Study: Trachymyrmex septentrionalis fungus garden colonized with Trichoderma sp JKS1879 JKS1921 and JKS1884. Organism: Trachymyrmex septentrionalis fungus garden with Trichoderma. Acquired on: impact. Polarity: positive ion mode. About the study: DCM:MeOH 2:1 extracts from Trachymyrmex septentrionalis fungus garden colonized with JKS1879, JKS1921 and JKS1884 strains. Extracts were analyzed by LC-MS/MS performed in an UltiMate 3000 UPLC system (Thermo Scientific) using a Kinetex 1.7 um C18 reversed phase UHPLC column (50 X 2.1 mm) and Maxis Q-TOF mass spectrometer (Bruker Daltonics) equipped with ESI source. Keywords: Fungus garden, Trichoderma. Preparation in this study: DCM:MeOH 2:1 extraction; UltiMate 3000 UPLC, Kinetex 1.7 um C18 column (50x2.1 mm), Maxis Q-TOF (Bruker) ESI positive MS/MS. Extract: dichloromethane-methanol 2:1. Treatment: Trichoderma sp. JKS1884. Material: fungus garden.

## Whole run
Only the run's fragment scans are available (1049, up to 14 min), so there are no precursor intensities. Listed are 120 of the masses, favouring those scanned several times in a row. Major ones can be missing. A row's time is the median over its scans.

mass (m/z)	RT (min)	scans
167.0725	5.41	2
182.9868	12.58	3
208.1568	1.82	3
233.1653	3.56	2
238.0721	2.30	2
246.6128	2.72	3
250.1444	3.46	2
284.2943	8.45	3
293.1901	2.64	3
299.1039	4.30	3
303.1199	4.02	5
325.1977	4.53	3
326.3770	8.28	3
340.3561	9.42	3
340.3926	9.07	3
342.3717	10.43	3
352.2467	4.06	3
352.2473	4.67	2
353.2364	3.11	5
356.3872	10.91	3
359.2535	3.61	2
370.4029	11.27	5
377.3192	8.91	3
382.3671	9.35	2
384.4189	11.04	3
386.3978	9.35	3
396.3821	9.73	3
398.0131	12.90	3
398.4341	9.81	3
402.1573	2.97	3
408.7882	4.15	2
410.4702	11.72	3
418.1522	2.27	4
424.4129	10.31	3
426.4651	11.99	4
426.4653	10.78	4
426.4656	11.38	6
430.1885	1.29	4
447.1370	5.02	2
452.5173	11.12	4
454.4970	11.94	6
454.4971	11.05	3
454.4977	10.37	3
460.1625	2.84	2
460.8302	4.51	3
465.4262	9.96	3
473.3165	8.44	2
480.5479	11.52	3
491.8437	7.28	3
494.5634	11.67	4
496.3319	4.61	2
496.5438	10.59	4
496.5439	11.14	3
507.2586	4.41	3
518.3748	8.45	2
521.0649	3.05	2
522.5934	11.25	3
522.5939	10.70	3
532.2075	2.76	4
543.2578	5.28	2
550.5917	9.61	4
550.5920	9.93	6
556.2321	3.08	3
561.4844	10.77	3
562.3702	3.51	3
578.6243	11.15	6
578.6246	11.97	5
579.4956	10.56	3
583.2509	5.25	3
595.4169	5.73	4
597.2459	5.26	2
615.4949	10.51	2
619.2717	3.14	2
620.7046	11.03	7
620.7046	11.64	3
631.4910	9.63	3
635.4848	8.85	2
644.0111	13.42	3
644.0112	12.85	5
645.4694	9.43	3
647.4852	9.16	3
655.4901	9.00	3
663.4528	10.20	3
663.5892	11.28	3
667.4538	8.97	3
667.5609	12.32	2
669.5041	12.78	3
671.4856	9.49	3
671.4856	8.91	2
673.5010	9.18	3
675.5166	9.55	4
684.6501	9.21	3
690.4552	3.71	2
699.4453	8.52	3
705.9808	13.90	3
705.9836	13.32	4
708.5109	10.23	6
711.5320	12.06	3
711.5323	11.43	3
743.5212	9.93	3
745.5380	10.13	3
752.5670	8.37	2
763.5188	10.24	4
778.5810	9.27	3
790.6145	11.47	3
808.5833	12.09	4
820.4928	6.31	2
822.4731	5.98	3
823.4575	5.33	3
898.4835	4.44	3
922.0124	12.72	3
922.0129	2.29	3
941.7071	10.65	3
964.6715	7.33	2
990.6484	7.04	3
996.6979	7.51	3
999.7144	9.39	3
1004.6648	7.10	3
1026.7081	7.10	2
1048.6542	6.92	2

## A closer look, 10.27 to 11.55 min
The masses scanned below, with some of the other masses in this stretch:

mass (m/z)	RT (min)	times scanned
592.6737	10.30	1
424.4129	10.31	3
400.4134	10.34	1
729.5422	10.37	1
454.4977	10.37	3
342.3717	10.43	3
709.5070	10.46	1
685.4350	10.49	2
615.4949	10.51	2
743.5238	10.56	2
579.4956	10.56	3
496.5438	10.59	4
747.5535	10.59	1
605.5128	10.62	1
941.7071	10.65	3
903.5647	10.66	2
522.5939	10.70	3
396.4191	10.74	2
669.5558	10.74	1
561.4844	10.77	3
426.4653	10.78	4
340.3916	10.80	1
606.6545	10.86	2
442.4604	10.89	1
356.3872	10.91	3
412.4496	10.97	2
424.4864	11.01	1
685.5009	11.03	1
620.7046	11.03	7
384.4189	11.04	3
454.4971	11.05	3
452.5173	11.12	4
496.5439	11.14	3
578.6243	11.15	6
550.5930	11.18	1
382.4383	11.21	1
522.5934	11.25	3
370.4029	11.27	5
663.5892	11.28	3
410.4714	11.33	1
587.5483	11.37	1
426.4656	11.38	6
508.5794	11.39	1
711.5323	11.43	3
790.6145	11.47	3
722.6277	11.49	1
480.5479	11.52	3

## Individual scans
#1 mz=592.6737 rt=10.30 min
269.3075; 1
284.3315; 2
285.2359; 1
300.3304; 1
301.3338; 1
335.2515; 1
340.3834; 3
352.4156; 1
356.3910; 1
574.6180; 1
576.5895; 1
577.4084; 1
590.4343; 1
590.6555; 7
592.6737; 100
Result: Ion formula C41H86N+; adduct and structure open. A better scan would help confirm this.

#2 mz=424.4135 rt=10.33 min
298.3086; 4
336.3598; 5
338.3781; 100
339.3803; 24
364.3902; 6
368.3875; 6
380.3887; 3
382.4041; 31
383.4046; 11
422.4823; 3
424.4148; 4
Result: Ion formula probably C27H54NO2+.
Peak formulas, by exact mass: m/z 338.3781 C23H48N+ loss of C4H6O2 | m/z 382.4041 C25H52NO+ loss of C2H2O | m/z 424.4148 precursor

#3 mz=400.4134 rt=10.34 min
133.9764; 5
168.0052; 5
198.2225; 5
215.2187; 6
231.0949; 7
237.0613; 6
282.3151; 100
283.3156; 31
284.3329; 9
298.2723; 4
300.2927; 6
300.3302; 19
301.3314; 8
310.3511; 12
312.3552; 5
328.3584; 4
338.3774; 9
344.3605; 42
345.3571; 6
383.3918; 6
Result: Ion formula probably C25H54NO2+.
Peak formulas, by exact mass: m/z 198.2225 C13H28N+ | m/z 282.3151 C19H40N+ | m/z 284.3329 C19H42N+ | m/z 300.2927 C18H38NO2+ | m/z 300.3302 C19H42NO+ | m/z 328.3584 C21H46NO+ loss of C4H8O | m/z 338.3774 C23H48N+ loss of C2H6O2 | m/z 383.3918 C25H51O2+ loss of NH3

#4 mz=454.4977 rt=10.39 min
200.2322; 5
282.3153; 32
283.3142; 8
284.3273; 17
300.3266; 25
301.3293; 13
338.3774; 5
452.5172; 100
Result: Ion formula probably C30H64NO+. A better scan would help confirm this. Some main peaks are unassigned, so the spectrum may be mixed.

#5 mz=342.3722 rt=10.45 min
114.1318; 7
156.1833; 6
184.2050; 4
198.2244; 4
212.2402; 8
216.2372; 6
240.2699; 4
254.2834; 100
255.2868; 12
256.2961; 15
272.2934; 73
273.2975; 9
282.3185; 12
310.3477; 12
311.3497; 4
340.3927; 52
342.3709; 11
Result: Ion formula probably C22H48NO+. This spectrum alone may not be enough to confirm it.

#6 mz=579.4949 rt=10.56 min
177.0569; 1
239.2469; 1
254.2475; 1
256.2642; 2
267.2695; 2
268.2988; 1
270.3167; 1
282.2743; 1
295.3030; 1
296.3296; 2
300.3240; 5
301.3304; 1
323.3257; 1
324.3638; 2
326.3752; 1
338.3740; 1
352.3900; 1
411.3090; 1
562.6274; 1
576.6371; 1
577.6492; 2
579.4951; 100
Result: Ion formula C34H68NaO5+; adduct and structure open. Another ion of the same compound would help confirm this.

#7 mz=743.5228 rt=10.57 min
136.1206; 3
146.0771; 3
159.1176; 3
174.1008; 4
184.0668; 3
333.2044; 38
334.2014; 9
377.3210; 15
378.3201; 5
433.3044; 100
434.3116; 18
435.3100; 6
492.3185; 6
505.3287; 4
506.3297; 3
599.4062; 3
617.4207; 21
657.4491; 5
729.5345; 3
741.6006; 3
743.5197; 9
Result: Tentative formulas, best first: C43H71N2O8+, score 0.27.

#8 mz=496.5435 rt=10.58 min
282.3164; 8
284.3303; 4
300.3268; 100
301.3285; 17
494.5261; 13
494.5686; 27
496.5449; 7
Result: Ion formula C33H70NO+; adduct and structure open.
Peak formulas, by exact mass: m/z 282.3164 C19H40N+ | m/z 300.3268 C19H42NO+ | m/z 496.5449 precursor

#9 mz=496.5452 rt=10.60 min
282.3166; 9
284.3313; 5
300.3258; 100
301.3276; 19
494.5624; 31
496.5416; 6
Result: Ion formula C33H70NO+; adduct and structure open.
Peak formulas, by exact mass: m/z 282.3166 C19H40N+ | m/z 284.3313 C19H42N+ | m/z 300.3258 C19H42NO+

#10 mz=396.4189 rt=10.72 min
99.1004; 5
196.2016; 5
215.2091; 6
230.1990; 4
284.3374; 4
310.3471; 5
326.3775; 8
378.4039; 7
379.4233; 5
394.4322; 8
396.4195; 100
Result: Ion formula probably C26H54NO+.

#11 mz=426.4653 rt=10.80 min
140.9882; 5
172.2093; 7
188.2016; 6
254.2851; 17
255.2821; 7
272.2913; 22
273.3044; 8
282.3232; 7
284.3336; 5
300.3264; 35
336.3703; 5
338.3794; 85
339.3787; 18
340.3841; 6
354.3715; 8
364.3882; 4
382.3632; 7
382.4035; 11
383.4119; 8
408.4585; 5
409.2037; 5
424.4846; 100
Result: Ion formula probably C28H60NO+.
Peak formulas, by exact mass: m/z 188.2016 C11H26NO+ | m/z 254.2851 C17H36N+ | m/z 284.3336 C19H42N+ | m/z 300.3264 C19H42NO+ | m/z 338.3794 C23H48N+ loss of C5H12O | m/z 382.4035 C25H52NO+ loss of C3H8 | m/z 408.4585 C28H58N+ loss of H2O

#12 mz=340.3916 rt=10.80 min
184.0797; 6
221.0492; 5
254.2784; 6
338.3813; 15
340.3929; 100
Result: Ion formula probably C23H50N+. May be an in-source fragment.

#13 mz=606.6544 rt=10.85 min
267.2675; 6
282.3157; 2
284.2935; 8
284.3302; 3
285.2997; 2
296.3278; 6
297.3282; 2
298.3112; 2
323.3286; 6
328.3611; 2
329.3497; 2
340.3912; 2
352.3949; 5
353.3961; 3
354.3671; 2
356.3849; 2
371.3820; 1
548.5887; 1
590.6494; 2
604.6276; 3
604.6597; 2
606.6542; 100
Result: No annotation.

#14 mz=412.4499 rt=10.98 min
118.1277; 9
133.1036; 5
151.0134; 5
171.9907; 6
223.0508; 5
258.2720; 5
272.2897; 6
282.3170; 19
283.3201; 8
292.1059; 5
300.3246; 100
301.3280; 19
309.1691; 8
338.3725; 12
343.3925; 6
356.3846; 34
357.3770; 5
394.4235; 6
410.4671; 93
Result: Ion formula probably C27H58NO+. A better scan would help confirm this. Some main peaks are unassigned, so the spectrum may be mixed.

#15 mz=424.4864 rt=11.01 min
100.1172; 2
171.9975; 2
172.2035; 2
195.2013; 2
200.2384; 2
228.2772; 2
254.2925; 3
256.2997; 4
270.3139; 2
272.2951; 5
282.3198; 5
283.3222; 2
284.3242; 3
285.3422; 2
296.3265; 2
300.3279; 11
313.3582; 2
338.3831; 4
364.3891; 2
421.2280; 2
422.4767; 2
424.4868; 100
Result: Ion formula probably C29H62N+.

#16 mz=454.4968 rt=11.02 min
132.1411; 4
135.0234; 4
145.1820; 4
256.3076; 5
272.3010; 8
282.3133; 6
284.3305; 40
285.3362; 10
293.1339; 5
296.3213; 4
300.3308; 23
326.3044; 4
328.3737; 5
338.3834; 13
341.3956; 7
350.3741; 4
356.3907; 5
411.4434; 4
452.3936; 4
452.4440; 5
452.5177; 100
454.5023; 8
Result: Ion formula probably C30H64NO+. A better scan would help confirm this. Some main peaks are unassigned, so the spectrum may be mixed.

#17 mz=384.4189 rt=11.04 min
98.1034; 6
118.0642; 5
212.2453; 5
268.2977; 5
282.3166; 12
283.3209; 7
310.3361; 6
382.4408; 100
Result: Ion formula probably C25H54NO+. Some main peaks are unassigned, so the spectrum may be mixed.

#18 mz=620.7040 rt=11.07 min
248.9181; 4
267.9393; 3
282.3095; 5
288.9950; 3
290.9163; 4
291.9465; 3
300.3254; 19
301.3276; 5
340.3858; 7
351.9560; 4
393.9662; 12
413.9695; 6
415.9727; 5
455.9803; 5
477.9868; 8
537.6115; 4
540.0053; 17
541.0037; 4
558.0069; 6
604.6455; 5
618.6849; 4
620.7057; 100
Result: Likely inorganic or metal-containing ion. A better scan would help confirm this.

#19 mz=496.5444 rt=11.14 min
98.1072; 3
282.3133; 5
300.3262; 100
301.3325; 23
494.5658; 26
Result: Ion formula C33H70NO+; adduct and structure open.
Peak formulas, by exact mass: m/z 300.3262 C19H42NO+

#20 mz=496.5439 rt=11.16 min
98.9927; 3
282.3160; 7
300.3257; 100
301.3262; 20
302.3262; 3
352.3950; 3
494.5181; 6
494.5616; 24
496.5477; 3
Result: Ion formula C33H70NO+; adduct and structure open.
Peak formulas, by exact mass: m/z 282.3160 C19H40N+ | m/z 300.3257 C19H42NO+ | m/z 496.5477 precursor

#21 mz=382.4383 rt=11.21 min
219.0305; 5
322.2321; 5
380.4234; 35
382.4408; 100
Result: Ion formula probably C26H56N+. A better scan would help confirm this.

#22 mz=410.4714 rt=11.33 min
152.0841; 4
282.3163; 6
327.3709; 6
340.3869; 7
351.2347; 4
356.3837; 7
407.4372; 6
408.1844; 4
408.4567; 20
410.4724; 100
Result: Ion formula probably C28H60N+.

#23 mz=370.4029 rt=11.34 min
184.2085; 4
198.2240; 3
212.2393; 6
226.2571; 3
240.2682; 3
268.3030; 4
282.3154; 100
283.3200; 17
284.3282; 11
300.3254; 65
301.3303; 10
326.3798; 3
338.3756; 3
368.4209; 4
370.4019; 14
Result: Ion formula C24H52NO+; adduct and structure open. Likely class: Organonitrogen compounds.
Peak formulas, by exact mass: m/z 212.2393 C14H30N+ | m/z 268.3030 C18H38N+ | m/z 282.3154 C19H40N+ loss of C5H12O | m/z 300.3254 C19H42NO+ loss of C5H10

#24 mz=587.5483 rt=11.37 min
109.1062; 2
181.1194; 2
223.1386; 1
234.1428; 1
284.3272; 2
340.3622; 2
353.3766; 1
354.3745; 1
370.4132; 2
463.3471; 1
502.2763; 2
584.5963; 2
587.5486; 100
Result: Ion formula C36H72N2NaO2+; adduct and structure open. Another ion of the same compound would help confirm this.

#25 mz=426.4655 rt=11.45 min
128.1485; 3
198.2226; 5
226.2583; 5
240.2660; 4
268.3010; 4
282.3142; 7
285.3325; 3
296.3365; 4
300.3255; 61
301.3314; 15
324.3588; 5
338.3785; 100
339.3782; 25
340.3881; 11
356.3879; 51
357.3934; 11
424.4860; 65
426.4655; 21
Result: Ion formula probably C28H60NO+. A better scan would help confirm this.
Peak formulas, by exact mass: m/z 198.2226 C13H28N+ | m/z 268.3010 C18H38N+ | m/z 300.3255 C19H42NO+ | m/z 338.3785 C23H48N+ loss of C5H12O | m/z 356.3879 C23H50NO+ loss of C5H10 | m/z 426.4655 precursor

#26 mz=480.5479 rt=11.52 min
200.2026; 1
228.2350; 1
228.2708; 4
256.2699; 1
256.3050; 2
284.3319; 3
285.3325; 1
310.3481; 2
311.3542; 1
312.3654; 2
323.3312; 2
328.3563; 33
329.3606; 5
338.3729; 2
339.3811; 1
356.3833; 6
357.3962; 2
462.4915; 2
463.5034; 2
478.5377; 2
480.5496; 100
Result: Ion formula probably C33H70N+. A better scan would help confirm this.

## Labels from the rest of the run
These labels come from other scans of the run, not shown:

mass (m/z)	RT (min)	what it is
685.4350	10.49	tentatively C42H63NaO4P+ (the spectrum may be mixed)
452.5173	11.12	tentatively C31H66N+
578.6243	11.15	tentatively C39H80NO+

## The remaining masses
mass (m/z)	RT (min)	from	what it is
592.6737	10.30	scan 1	probably C41H86N+
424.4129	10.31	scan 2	tentatively C27H54NO2+
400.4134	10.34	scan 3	tentatively C25H54NO2+
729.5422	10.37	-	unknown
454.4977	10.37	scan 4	tentatively C30H64NO+ (the spectrum may be mixed)
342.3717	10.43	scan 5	tentatively C22H48NO+
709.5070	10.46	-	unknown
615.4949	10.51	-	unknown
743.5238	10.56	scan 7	unknown
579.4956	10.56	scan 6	probably C34H68NaO5+
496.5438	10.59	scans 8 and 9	C33H70NO+
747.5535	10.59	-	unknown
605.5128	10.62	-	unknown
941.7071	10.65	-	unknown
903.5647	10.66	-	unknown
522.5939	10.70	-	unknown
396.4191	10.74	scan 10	tentatively C26H54NO+
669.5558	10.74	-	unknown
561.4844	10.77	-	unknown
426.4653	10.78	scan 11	tentatively C28H60NO+
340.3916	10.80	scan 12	tentatively C23H50N+
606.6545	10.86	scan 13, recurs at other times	unknown (perhaps background, or a peak's tail)
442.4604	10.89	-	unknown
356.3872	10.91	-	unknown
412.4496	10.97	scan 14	tentatively C27H58NO+ (the spectrum may be mixed)
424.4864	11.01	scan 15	tentatively C29H62N+
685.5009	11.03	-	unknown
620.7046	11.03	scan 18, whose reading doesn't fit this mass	unknown
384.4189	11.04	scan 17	tentatively C25H54NO+ (the spectrum may be mixed)
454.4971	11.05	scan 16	tentatively C30H64NO+ (the spectrum may be mixed)
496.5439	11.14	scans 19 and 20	C33H70NO+
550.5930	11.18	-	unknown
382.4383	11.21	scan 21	tentatively C26H56N+
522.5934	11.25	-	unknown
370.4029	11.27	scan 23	C24H52NO+
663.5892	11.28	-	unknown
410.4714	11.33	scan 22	tentatively C28H60N+
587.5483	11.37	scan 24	probably C36H72N2NaO2+
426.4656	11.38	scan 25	tentatively C28H60NO+
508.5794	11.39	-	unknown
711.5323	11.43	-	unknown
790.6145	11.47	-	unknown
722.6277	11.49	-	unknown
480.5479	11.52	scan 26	tentatively C33H70N+